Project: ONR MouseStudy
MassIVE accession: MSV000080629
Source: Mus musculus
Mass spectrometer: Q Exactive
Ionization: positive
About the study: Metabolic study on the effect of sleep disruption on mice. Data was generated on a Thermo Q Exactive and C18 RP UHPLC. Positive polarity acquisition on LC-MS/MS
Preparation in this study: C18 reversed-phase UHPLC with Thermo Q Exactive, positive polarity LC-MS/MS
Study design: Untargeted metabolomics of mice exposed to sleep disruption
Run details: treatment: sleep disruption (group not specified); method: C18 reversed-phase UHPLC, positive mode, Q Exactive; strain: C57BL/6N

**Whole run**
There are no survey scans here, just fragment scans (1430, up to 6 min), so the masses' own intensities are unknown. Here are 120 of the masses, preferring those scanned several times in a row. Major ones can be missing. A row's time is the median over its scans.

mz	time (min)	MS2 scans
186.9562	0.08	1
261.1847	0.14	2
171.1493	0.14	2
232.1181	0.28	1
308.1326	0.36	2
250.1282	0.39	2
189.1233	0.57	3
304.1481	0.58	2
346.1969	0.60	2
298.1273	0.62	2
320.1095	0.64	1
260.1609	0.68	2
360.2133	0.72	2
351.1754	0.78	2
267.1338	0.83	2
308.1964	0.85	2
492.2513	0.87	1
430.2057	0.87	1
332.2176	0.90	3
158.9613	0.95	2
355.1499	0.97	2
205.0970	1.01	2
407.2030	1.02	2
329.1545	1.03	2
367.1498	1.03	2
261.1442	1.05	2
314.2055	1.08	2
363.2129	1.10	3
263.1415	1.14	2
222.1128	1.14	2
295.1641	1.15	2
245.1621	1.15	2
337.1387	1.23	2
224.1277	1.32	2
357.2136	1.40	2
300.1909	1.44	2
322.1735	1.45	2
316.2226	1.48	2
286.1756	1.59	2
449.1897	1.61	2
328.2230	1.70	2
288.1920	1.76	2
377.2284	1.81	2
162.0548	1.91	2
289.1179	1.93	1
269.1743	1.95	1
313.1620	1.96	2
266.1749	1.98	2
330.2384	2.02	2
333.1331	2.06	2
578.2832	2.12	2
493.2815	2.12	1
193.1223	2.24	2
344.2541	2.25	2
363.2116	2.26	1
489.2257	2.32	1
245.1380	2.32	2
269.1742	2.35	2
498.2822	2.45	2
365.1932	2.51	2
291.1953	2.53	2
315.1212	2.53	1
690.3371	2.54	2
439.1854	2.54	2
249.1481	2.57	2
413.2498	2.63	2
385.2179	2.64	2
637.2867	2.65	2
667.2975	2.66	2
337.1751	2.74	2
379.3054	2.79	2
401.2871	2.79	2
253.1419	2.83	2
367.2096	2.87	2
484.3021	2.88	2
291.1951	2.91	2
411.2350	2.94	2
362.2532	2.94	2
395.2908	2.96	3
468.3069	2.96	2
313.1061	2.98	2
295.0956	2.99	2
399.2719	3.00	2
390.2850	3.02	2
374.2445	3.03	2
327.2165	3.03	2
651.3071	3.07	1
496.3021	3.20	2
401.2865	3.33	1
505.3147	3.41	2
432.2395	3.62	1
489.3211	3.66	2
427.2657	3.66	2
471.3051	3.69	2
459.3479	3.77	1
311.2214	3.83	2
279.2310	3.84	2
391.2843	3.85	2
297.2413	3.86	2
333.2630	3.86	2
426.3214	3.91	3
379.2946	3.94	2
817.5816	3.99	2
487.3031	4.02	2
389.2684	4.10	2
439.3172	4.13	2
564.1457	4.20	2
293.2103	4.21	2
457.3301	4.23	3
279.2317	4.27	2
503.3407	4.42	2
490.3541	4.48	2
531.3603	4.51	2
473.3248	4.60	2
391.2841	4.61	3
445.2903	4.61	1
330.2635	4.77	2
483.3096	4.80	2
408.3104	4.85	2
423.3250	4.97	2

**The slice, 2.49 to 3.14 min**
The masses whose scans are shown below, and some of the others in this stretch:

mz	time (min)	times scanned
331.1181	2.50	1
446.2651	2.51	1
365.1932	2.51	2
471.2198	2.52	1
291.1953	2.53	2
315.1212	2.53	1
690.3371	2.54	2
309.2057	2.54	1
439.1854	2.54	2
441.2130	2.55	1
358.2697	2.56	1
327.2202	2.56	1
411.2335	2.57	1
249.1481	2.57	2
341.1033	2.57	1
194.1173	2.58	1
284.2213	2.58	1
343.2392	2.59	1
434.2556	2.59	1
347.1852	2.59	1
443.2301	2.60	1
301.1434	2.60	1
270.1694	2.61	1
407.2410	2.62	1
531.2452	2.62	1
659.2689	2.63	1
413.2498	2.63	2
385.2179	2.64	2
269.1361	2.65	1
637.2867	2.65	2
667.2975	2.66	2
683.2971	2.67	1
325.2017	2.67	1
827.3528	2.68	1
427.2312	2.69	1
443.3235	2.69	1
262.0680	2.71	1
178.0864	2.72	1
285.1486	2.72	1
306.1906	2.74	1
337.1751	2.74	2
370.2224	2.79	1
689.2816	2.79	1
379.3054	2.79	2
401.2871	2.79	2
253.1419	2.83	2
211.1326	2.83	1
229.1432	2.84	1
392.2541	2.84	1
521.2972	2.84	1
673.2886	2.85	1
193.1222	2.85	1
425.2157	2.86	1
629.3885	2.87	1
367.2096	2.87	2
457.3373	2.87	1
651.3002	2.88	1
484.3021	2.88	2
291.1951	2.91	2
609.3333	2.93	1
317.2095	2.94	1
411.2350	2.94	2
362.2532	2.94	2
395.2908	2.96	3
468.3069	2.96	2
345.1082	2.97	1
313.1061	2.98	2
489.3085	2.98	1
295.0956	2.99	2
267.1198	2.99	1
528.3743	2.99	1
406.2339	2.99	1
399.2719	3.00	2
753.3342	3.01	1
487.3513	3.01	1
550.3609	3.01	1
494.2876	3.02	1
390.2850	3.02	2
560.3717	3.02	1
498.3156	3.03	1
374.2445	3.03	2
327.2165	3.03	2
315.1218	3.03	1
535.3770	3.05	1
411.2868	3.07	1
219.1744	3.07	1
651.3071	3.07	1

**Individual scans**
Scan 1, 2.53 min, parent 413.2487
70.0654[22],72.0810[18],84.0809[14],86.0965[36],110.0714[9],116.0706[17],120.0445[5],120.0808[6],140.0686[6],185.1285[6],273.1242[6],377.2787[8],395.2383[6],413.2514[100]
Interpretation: Neutral losses: H2O to 395.2383. Low-mass fragments fit 120.0808 C8H10N+, 116.0706 C5H10NO2+, 86.0965 C5H12N+, 84.0809 C5H10N+, 72.0810 C4H10N+, 70.0654 C4H8N+.

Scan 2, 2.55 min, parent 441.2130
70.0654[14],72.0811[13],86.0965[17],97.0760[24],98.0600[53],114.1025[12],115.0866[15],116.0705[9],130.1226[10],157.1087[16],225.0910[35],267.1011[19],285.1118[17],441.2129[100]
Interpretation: Ion C23H29N4O5+, likely [M+H]+ of C23H28N4O5; structure open.
Ranked candidates for C23H28N4O5 [M+H]+:
N=C(N)NCCCCNC(=O)C1c2cc(CCC(=O)O)ccc2OC1c1ccc(O)cc1 (in silico): 0.13
N=C(N)NCCCCNC(=O)C1C(c2ccc(O)cc2)C(C(=O)O)C1c1ccc(O)cc1 (in silico): 0.03
other: 0.84
Annotated peaks:
70.0654 C4H8N+
72.0811 C4H10N+
86.0965 C5H12N+
97.0760 C5H9N2+
98.0600 C5H8NO+
114.1025 C5H12N3+
115.0866 C5H11N2O+
116.0705 C5H10NO2+
130.1226 C7H16NO+
157.1087 C6H13N4O+
225.0910 C15H13O2+
267.1011 C17H15O3+
285.1118 C17H17O4+
441.2129 C23H29N4O5+ (precursor)

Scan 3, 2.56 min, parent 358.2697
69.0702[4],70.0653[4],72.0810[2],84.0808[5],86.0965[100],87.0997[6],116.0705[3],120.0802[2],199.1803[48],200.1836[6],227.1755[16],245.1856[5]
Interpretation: Ion C18H36N3O4+, likely [M+H]+ of C18H35N3O4; structure open.
Ranked candidates for C18H35N3O4 [M+H]+:
Leu-leu-leu, CC(C)CC(N)C(=O)NC(CC(C)C)C(=O)NC(CC(C)C)C(=O)O: 0.15
Ile-Ile-Ile, CCC(C)C(N)C(=O)NC(C(=O)NC(C(=O)O)C(C)CC)C(C)CC: 0.04
other: 0.81
Annotated peaks:
70.0653 C4H8N+
84.0808 C5H10N+
86.0965 C5H12N+
199.1803 C11H23N2O+
227.1755 C12H23N2O2+
245.1856 C12H25N2O3+

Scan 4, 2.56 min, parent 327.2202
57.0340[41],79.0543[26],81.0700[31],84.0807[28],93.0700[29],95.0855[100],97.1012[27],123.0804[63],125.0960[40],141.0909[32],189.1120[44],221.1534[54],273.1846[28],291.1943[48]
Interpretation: Low-mass fragments fit 97.1012 C7H13+, 95.0855 C7H11+, 93.0700 C7H9+, 84.0807 C5H10N+, 81.0700 C6H9+, 79.0543 C6H7+, 57.0340 C3H5O+.

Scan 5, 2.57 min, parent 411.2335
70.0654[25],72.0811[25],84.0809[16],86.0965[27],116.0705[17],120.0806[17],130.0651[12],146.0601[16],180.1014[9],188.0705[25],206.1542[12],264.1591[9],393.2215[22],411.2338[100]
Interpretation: Tentative formulas, best first: C17H35N2O9+ 0.77. The first would be C17H34N2O9 as [M+H]+. Assuming C17H35N2O9+: peaks explained: 393.2215 C17H33N2O8+, 264.1591 C15H22NO3+, 206.1542 C13H20NO+, 188.0705 C11H10NO2+, 180.1014 C10H14NO2+, 146.0601 C9H8NO+, 130.0651 C9H8N+, 120.0806 C8H10N+, 116.0705 C5H10NO2+, 86.0965 C5H12N+, 84.0809 C5H10N+, 72.0811 C4H10N+, 70.0654 C4H8N+.

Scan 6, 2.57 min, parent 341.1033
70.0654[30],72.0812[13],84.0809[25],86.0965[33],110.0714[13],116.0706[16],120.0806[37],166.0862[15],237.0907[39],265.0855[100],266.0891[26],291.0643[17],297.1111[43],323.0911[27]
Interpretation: Low-mass fragments fit 120.0806 C8H10N+, 116.0706 C5H10NO2+, 86.0965 C5H12N+, 84.0809 C5H10N+, 72.0812 C4H10N+, 70.0654 C4H8N+.

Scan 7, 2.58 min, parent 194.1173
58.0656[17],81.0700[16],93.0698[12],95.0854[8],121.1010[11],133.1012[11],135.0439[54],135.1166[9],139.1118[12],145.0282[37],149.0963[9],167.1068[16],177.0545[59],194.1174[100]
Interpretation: Best ion formula, uncertain: C11H16NO2+.
Ranked candidates for C11H16NO2 [M]+:
(4-carboxyphenyl)methyl-trimethylazanium, C[N+](C)(C)Cc1ccc(C(=O)O)cc1: 0.16
other: 0.84
Annotated peaks:
58.0656 C3H8N+
81.0700 C6H9+
93.0698 C7H9+
95.0854 C7H11+
133.1012 C10H13+
135.0439 C8H7O2+
135.1166 C10H15+
139.1118 C9H15O+
149.0963 C10H13O+
167.1068 C10H15O2+
194.1174 C11H16NO2+ (precursor)

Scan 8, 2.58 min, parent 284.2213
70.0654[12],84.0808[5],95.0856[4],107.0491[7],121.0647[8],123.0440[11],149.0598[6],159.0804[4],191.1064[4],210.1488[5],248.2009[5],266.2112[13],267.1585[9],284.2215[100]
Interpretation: The ion is C16H30NO3+.
Annotated peaks:
70.0654 C4H8N+
84.0808 C5H10N+
95.0856 C7H11+
107.0491 C7H7O+
121.0647 C8H9O+
123.0440 C7H7O2+
149.0598 C9H9O2+
210.1488 C12H20NO2+
248.2009 C16H26NO+
266.2112 C16H28NO2+
284.2215 C16H30NO3+ (precursor)

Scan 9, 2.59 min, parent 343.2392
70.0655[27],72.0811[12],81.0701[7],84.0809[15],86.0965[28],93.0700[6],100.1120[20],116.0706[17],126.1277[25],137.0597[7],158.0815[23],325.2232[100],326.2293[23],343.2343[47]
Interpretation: Low-mass fragments fit 126.1277 C8H16N+, 116.0706 C5H10NO2+, 100.1120 C6H14N+, 93.0700 C7H9+, 86.0965 C5H12N+, 84.0809 C5H10N+, 81.0701 C6H9+, 72.0811 C4H10N+, 70.0655 C4H8N+.

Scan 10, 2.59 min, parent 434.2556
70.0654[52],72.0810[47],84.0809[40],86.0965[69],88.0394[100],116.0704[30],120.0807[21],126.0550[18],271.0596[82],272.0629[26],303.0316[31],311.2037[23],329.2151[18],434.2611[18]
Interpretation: Low-mass fragments fit 120.0807 C8H10N+, 116.0704 C5H10NO2+, 88.0394 C3H6NO2+, 86.0965 C5H12N+, 84.0809 C5H10N+, 72.0810 C4H10N+, 70.0654 C4H8N+.

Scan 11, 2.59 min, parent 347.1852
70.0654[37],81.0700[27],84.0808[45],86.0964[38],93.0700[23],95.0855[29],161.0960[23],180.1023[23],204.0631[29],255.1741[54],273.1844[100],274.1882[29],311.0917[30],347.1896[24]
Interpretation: Neutral losses: C2H2O3 to 273.1844. Low-mass fragments fit 95.0855 C7H11+, 93.0700 C7H9+, 86.0964 C5H12N+, 84.0808 C5H10N+, 81.0700 C6H9+, 70.0654 C4H8N+.

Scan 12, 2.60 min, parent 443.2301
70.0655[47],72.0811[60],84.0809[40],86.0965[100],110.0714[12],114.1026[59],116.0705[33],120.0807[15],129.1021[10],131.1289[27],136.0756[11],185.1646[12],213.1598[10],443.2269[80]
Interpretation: Ion C23H31N4O5+, likely [M+H]+ of C23H30N4O5; structure open. This scan alone may not settle the call.
Annotated peaks:
70.0655 C4H8N+
72.0811 C4H10N+
84.0809 C5H10N+
86.0965 C5H12N+
110.0714 C5H8N3+
114.1026 C5H12N3+
116.0705 C5H10NO2+
120.0807 C8H10N+
129.1021 C6H13N2O+
131.1289 C5H15N4+
136.0756 C8H10NO+
185.1646 C10H21N2O+
213.1598 C11H21N2O2+
443.2269 C23H31N4O5+ (precursor)

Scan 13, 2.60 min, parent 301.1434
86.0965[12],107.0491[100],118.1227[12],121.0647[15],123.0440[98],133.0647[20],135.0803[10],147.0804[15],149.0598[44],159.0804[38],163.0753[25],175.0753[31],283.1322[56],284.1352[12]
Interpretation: Neutral losses: H2O to 283.1322. Low-mass fragments fit 118.1227 C6H16NO+, 86.0965 C5H12N+.

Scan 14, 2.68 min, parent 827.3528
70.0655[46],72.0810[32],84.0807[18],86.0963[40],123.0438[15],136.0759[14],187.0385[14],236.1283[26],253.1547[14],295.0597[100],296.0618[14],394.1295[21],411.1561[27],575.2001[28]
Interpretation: Low-mass fragments fit 136.0759 C8H10NO+, 86.0963 C5H12N+, 84.0807 C5H10N+, 72.0810 C4H10N+, 70.0655 C4H8N+.

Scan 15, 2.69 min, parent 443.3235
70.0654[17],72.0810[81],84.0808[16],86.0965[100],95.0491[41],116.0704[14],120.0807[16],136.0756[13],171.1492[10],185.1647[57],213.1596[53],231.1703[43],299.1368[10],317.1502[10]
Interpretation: Ion C22H43N4O5+, likely [M+H]+ of C22H42N4O5; structure open.
Annotated peaks:
70.0654 C4H8N+
72.0810 C4H10N+
84.0808 C5H10N+
86.0965 C5H12N+
95.0491 C6H7O+
116.0704 C5H10NO2+
120.0807 C8H10N+
136.0756 C8H10NO+
171.1492 C9H19N2O+
185.1647 C10H21N2O+
213.1596 C11H21N2O2+
231.1703 C11H23N2O3+

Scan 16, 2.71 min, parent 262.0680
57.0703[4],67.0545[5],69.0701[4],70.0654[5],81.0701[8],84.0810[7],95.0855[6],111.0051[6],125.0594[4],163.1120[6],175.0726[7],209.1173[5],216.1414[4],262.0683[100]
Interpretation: Ion C11H13NNaO5+, likely [M+Na]+ of C11H13NO5; structure open.
Annotated peaks:
57.0703 C4H9+
67.0545 C5H7+
69.0701 C5H9+
70.0654 C4H8N+
81.0701 C6H9+
84.0810 C5H10N+
95.0855 C7H11+
111.0051 C3H4NaO3+
125.0594 C7H9O2+
175.0726 C9H12NaO2+
262.0683 C11H13NNaO5+ (precursor)

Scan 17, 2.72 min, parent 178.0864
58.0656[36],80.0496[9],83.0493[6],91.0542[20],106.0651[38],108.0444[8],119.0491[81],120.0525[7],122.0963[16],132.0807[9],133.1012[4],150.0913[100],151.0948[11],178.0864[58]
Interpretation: The ion is C10H12NO2+.
Annotated peaks:
58.0656 C3H8N+
80.0496 C5H6N+
83.0493 C5H7O+
91.0542 C7H7+
106.0651 C7H8N+
108.0444 C6H6NO+
119.0491 C8H7O+
122.0963 C8H12N+
132.0807 C9H10N+
150.0913 C9H12NO+
178.0864 C10H12NO2+ (precursor)

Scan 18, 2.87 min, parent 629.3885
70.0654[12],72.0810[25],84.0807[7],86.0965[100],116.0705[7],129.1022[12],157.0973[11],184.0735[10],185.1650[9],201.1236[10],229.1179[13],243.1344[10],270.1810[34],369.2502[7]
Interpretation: Ion C29H53N6O9+, likely [M+H]+ of C29H52N6O9; structure open.
Annotated peaks:
70.0654 C4H8N+
72.0810 C4H10N+
84.0807 C5H10N+
86.0965 C5H12N+
116.0705 C5H10NO2+
129.1022 C6H13N2O+
157.0973 C7H13N2O2+
185.1650 C10H21N2O+
201.1236 C9H17N2O3+
229.1179 C10H17N2O4+
270.1810 C13H24N3O3+

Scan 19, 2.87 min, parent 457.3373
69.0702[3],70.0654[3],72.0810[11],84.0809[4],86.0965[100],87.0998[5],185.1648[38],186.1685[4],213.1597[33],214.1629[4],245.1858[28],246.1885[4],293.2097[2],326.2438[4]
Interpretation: Ion C23H45N4O5+, likely [M+H]+ of C23H44N4O5; structure open.
Annotated peaks:
72.0810 C4H10N+
86.0965 C5H12N+
185.1648 C10H21N2O+
213.1597 C11H21N2O2+
245.1858 C12H25N2O3+

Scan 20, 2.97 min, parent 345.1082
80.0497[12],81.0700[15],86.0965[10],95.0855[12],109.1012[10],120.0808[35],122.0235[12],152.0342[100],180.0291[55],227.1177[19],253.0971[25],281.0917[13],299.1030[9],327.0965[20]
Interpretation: Ion C17H17N2O6+, likely [M+H]+ of C17H16N2O6; structure open.
Ranked candidates for C17H16N2O6 [M+H]+:
O=Cc1ccc(C(=O)O)n1CC(=O)NC(Cc1ccccc1)C(=O)O (in silico): 0.15
other: 0.85
Annotated peaks:
80.0497 C5H6N+
81.0700 C6H9+
95.0855 C7H11+
120.0808 C8H10N+
122.0235 C6H4NO2+
152.0342 C7H6NO3+
180.0291 C8H6NO4+
227.1177 C14H15N2O+
253.0971 C15H13N2O2+
281.0917 C16H13N2O3+
299.1030 C16H15N2O4+
327.0965 C17H15N2O5+

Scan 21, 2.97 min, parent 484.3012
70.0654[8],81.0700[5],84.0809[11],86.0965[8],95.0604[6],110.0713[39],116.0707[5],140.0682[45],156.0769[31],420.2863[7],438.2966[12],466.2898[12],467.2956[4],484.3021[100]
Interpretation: Ion C24H42N3O7+, likely [M+H]+ of C24H41N3O7; structure open. This scan alone may not settle the call.
Annotated peaks:
70.0654 C4H8N+
81.0700 C6H9+
84.0809 C5H10N+
86.0965 C5H12N+
95.0604 C5H7N2+
110.0713 C5H8N3+
116.0707 C5H10NO2+
156.0769 C6H10N3O2+
420.2863 C23H38N3O4+
438.2966 C23H40N3O5+
466.2898 C24H40N3O6+
484.3021 C24H42N3O7+ (precursor)

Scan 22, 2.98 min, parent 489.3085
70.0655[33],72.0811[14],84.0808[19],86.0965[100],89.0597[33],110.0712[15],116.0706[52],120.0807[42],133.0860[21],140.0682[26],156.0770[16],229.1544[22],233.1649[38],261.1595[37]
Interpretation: Ion C26H41N4O5+, likely [M+H]+ of C26H40N4O5; structure open. This scan alone may not settle the call.
Annotated peaks:
70.0655 C4H8N+
72.0811 C4H10N+
84.0808 C5H10N+
86.0965 C5H12N+
110.0712 C5H8N3+
116.0706 C5H10NO2+
120.0807 C8H10N+
156.0770 C6H10N3O2+
229.1544 C11H21N2O3+
233.1649 C14H21N2O+
261.1595 C15H21N2O2+

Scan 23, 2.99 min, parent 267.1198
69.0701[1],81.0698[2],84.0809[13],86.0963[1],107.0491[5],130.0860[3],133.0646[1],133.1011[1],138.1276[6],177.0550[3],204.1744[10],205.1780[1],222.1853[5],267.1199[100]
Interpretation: Low-mass fragments fit 86.0963 C5H12N+, 84.0809 C5H10N+, 81.0698 C6H9+, 69.0701 C5H9+.

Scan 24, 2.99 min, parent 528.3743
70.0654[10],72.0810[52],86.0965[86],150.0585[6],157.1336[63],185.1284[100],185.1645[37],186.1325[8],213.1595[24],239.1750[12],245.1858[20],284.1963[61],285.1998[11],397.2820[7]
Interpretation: Ion C26H50N5O6+, likely [M+H]+ of C26H49N5O6; structure open. Likely class: Carboxylic acids and derivatives.
Annotated peaks:
70.0654 C4H8N+
72.0810 C4H10N+
86.0965 C5H12N+
157.1336 C8H17N2O+
185.1284 C9H17N2O2+
185.1645 C10H21N2O+
213.1595 C11H21N2O2+
239.1750 C13H23N2O2+
245.1858 C12H25N2O3+
284.1963 C14H26N3O3+
397.2820 C20H37N4O4+

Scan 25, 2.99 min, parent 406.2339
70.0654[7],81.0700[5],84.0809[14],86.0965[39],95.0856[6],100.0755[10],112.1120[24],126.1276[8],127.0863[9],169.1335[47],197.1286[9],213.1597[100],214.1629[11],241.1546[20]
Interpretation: Ion C21H32N3O5+, likely [M+H]+ of C21H31N3O5; structure open.
Annotated peaks:
70.0654 C4H8N+
81.0700 C6H9+
84.0809 C5H10N+
86.0965 C5H12N+
95.0856 C7H11+
100.0755 C5H10NO+
112.1120 C7H14N+
126.1276 C8H16N+
127.0863 C6H11N2O+
169.1335 C9H17N2O+
197.1286 C10H17N2O2+
213.1597 C11H21N2O2+
241.1546 C12H21N2O3+

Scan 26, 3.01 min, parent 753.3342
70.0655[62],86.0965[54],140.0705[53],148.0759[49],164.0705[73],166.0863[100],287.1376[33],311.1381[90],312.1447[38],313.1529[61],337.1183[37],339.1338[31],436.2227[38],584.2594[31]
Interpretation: Low-mass fragments fit 86.0965 C5H12N+, 70.0655 C4H8N+.

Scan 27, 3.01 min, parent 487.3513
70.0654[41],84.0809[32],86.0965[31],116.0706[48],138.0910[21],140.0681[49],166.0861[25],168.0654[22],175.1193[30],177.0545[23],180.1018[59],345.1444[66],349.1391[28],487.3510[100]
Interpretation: Best ion formula, uncertain: C27H48N2NaO4+. This ion alone may not settle the call.
Annotated peaks:
70.0654 C4H8N+
84.0809 C5H10N+
86.0965 C5H12N+
116.0706 C5H10NO2+
138.0910 C8H12NO+
140.0681 C5H11NNaO2+
166.0861 C9H12NO2+
168.0654 C8H10NO3+
177.0545 C10H9O3+
180.1018 C10H14NO2+
487.3510 C27H48N2NaO4+ (precursor)

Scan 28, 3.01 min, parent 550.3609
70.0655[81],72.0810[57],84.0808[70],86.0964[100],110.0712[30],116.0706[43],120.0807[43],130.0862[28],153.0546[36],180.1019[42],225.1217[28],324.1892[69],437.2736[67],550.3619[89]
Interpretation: Low-mass fragments fit 120.0807 C8H10N+, 116.0706 C5H10NO2+, 86.0964 C5H12N+, 84.0808 C5H10N+, 72.0810 C4H10N+, 70.0655 C4H8N+.

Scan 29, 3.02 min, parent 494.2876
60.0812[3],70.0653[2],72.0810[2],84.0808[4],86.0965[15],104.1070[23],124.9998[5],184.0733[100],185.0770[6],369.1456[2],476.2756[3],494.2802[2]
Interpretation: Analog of PC 16:0; mass difference -16.0313, -CH4. Likely C23H44NO8P, observed as [M+H]+. Treat the relationship as a lead only.
Annotated peaks:
70.0653 C4H8N+
86.0965 C5H12N+
104.1070 C5H14NO+
124.9998 C2H6O4P+
184.0733 C5H15NO4P+
476.2756 C23H43NO7P+

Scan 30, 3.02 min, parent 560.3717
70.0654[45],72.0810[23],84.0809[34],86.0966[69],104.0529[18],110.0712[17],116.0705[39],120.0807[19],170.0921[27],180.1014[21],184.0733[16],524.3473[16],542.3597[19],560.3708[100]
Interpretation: Neutral losses: H2O to 542.3597. Low-mass fragments fit 170.0921 C7H12N3O2+, 120.0807 C8H10N+, 116.0705 C5H10NO2+, 110.0712 C5H8N3+, 86.0966 C5H12N+, 84.0809 C5H10N+, 72.0810 C4H10N+, 70.0654 C4H8N+. Tentative formulas, best first: C31H50N3O6+ 0.13.

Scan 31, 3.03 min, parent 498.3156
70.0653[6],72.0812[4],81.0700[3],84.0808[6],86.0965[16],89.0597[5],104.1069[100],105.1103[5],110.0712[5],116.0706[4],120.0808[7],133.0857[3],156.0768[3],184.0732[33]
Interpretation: Low-mass fragments fit 120.0808 C8H10N+, 104.1069 C5H14NO+, 89.0597 C4H9O2+, 86.0965 C5H12N+, 84.0808 C5H10N+, 70.0653 C4H8N+.

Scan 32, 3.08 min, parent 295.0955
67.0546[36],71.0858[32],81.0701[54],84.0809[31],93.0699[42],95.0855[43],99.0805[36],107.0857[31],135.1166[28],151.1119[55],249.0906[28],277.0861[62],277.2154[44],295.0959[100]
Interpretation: Neutral losses: H2O to 277.0861, CH2O2 to 249.0906. Low-mass fragments fit 151.1119 C10H15O+, 135.1166 C10H15+, 107.0857 C8H11+, 95.0855 C7H11+, 93.0699 C7H9+, 84.0809 C5H10N+, 81.0701 C6H9+, 71.0858 C5H11+, 67.0546 C5H7+. Tentative formulas, best first: C10H19N2O6S+ 0.21; C13H16ClN4O2+ 0.12.

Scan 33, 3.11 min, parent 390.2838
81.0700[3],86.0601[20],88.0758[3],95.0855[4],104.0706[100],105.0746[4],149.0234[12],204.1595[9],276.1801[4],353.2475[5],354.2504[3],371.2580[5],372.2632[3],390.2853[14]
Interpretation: Best ion formula, uncertain: C20H40NO6+. This scan alone may not settle the call.
Annotated peaks:
149.0234 C8H5O3+
204.1595 C10H22NO3+
390.2853 C20H40NO6+ (precursor)

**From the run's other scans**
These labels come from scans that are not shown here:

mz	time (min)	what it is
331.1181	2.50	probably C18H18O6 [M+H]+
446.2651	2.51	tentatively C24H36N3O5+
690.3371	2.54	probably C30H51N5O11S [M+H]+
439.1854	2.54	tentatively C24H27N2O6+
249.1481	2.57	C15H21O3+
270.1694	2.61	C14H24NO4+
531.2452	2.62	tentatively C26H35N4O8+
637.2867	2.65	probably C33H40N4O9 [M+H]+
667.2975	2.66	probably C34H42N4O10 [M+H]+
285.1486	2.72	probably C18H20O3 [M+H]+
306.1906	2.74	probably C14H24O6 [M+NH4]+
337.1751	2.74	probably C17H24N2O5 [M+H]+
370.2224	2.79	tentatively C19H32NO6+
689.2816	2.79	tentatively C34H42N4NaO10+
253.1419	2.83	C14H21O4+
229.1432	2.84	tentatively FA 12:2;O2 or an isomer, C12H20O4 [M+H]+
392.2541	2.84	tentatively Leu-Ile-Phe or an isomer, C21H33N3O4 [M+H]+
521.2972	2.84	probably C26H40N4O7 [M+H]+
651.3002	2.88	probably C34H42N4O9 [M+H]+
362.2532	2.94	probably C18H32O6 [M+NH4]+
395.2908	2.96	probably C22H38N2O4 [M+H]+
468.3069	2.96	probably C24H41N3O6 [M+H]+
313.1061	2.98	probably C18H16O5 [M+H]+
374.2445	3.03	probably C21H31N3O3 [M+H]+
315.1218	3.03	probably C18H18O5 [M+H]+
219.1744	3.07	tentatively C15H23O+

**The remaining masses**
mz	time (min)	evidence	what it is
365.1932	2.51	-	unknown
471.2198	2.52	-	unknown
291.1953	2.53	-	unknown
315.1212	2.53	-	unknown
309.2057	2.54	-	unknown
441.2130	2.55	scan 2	probably C23H28N4O5 [M+H]+
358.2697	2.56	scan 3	probably C18H35N3O4 [M+H]+
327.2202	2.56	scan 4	unknown
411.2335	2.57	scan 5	unknown
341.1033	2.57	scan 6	unknown
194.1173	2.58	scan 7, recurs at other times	tentatively C11H16NO2+ (perhaps background, or a peak's tail)
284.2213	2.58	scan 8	C16H30NO3+
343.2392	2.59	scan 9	unknown
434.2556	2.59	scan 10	unknown
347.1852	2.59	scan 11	unknown
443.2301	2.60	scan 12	probably C23H30N4O5 [M+H]+
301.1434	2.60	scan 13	unknown
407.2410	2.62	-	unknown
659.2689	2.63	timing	probably [M+Na]+ of the molecule that gives 637.2867 (C33H40N4O9)
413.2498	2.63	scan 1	unknown
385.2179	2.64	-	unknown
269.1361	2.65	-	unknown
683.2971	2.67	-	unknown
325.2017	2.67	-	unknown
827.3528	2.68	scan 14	unknown
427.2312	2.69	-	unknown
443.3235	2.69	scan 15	probably C22H42N4O5 [M+H]+
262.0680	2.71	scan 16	probably C11H13NO5 [M+Na]+
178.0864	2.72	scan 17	C10H12NO2+
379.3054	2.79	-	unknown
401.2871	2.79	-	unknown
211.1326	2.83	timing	probably [M+H-H2O]+ of the molecule that gives 229.1432 (tentatively FA 12:2;O2 or an isomer)
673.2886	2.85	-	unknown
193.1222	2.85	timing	probably [M+H-2H2O]+ of the molecule that gives 229.1432 (tentatively FA 12:2;O2 or an isomer)
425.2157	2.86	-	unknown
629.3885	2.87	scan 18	probably C29H52N6O9 [M+H]+
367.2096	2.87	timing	probably [M+Na]+ of the molecule that gives 362.2532 (C18H32O6)
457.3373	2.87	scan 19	probably C23H44N4O5 [M+H]+
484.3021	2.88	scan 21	probably C24H41N3O7 [M+H]+
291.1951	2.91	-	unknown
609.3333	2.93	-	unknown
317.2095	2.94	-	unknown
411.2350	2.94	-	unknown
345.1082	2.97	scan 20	probably C17H16N2O6 [M+H]+
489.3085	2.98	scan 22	probably C26H40N4O5 [M+H]+
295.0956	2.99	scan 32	unknown
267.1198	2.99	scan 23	unknown
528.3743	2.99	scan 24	probably C26H49N5O6 [M+H]+
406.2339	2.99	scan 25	probably C21H31N3O5 [M+H]+
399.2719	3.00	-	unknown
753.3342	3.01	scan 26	unknown
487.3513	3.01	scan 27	tentatively C27H48N2NaO4+
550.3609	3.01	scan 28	unknown
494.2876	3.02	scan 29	probably C23H44NO8P [M+H]+
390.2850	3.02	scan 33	tentatively C20H40NO6+
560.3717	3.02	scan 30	unknown
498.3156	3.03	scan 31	unknown
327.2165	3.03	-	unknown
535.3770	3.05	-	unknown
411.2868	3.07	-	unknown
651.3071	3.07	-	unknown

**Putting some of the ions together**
- At 2.65 min, 2 masses probably come from one molecule, C33H40N4O9: 637.2867 [M+H]+ and 659.2689 [M+Na]+.
- At 2.84 min, 3 masses probably come from one molecule, tentatively FA 12:2;O2 or an isomer (C12H20O4): 229.1432 [M+H]+, 211.1326 [M+H-H2O]+ and 193.1222 [M+H-2H2O]+.
- At 2.94 min, 2 masses probably come from one molecule, C18H32O6: 362.2532 [M+NH4]+ and 367.2096 [M+Na]+.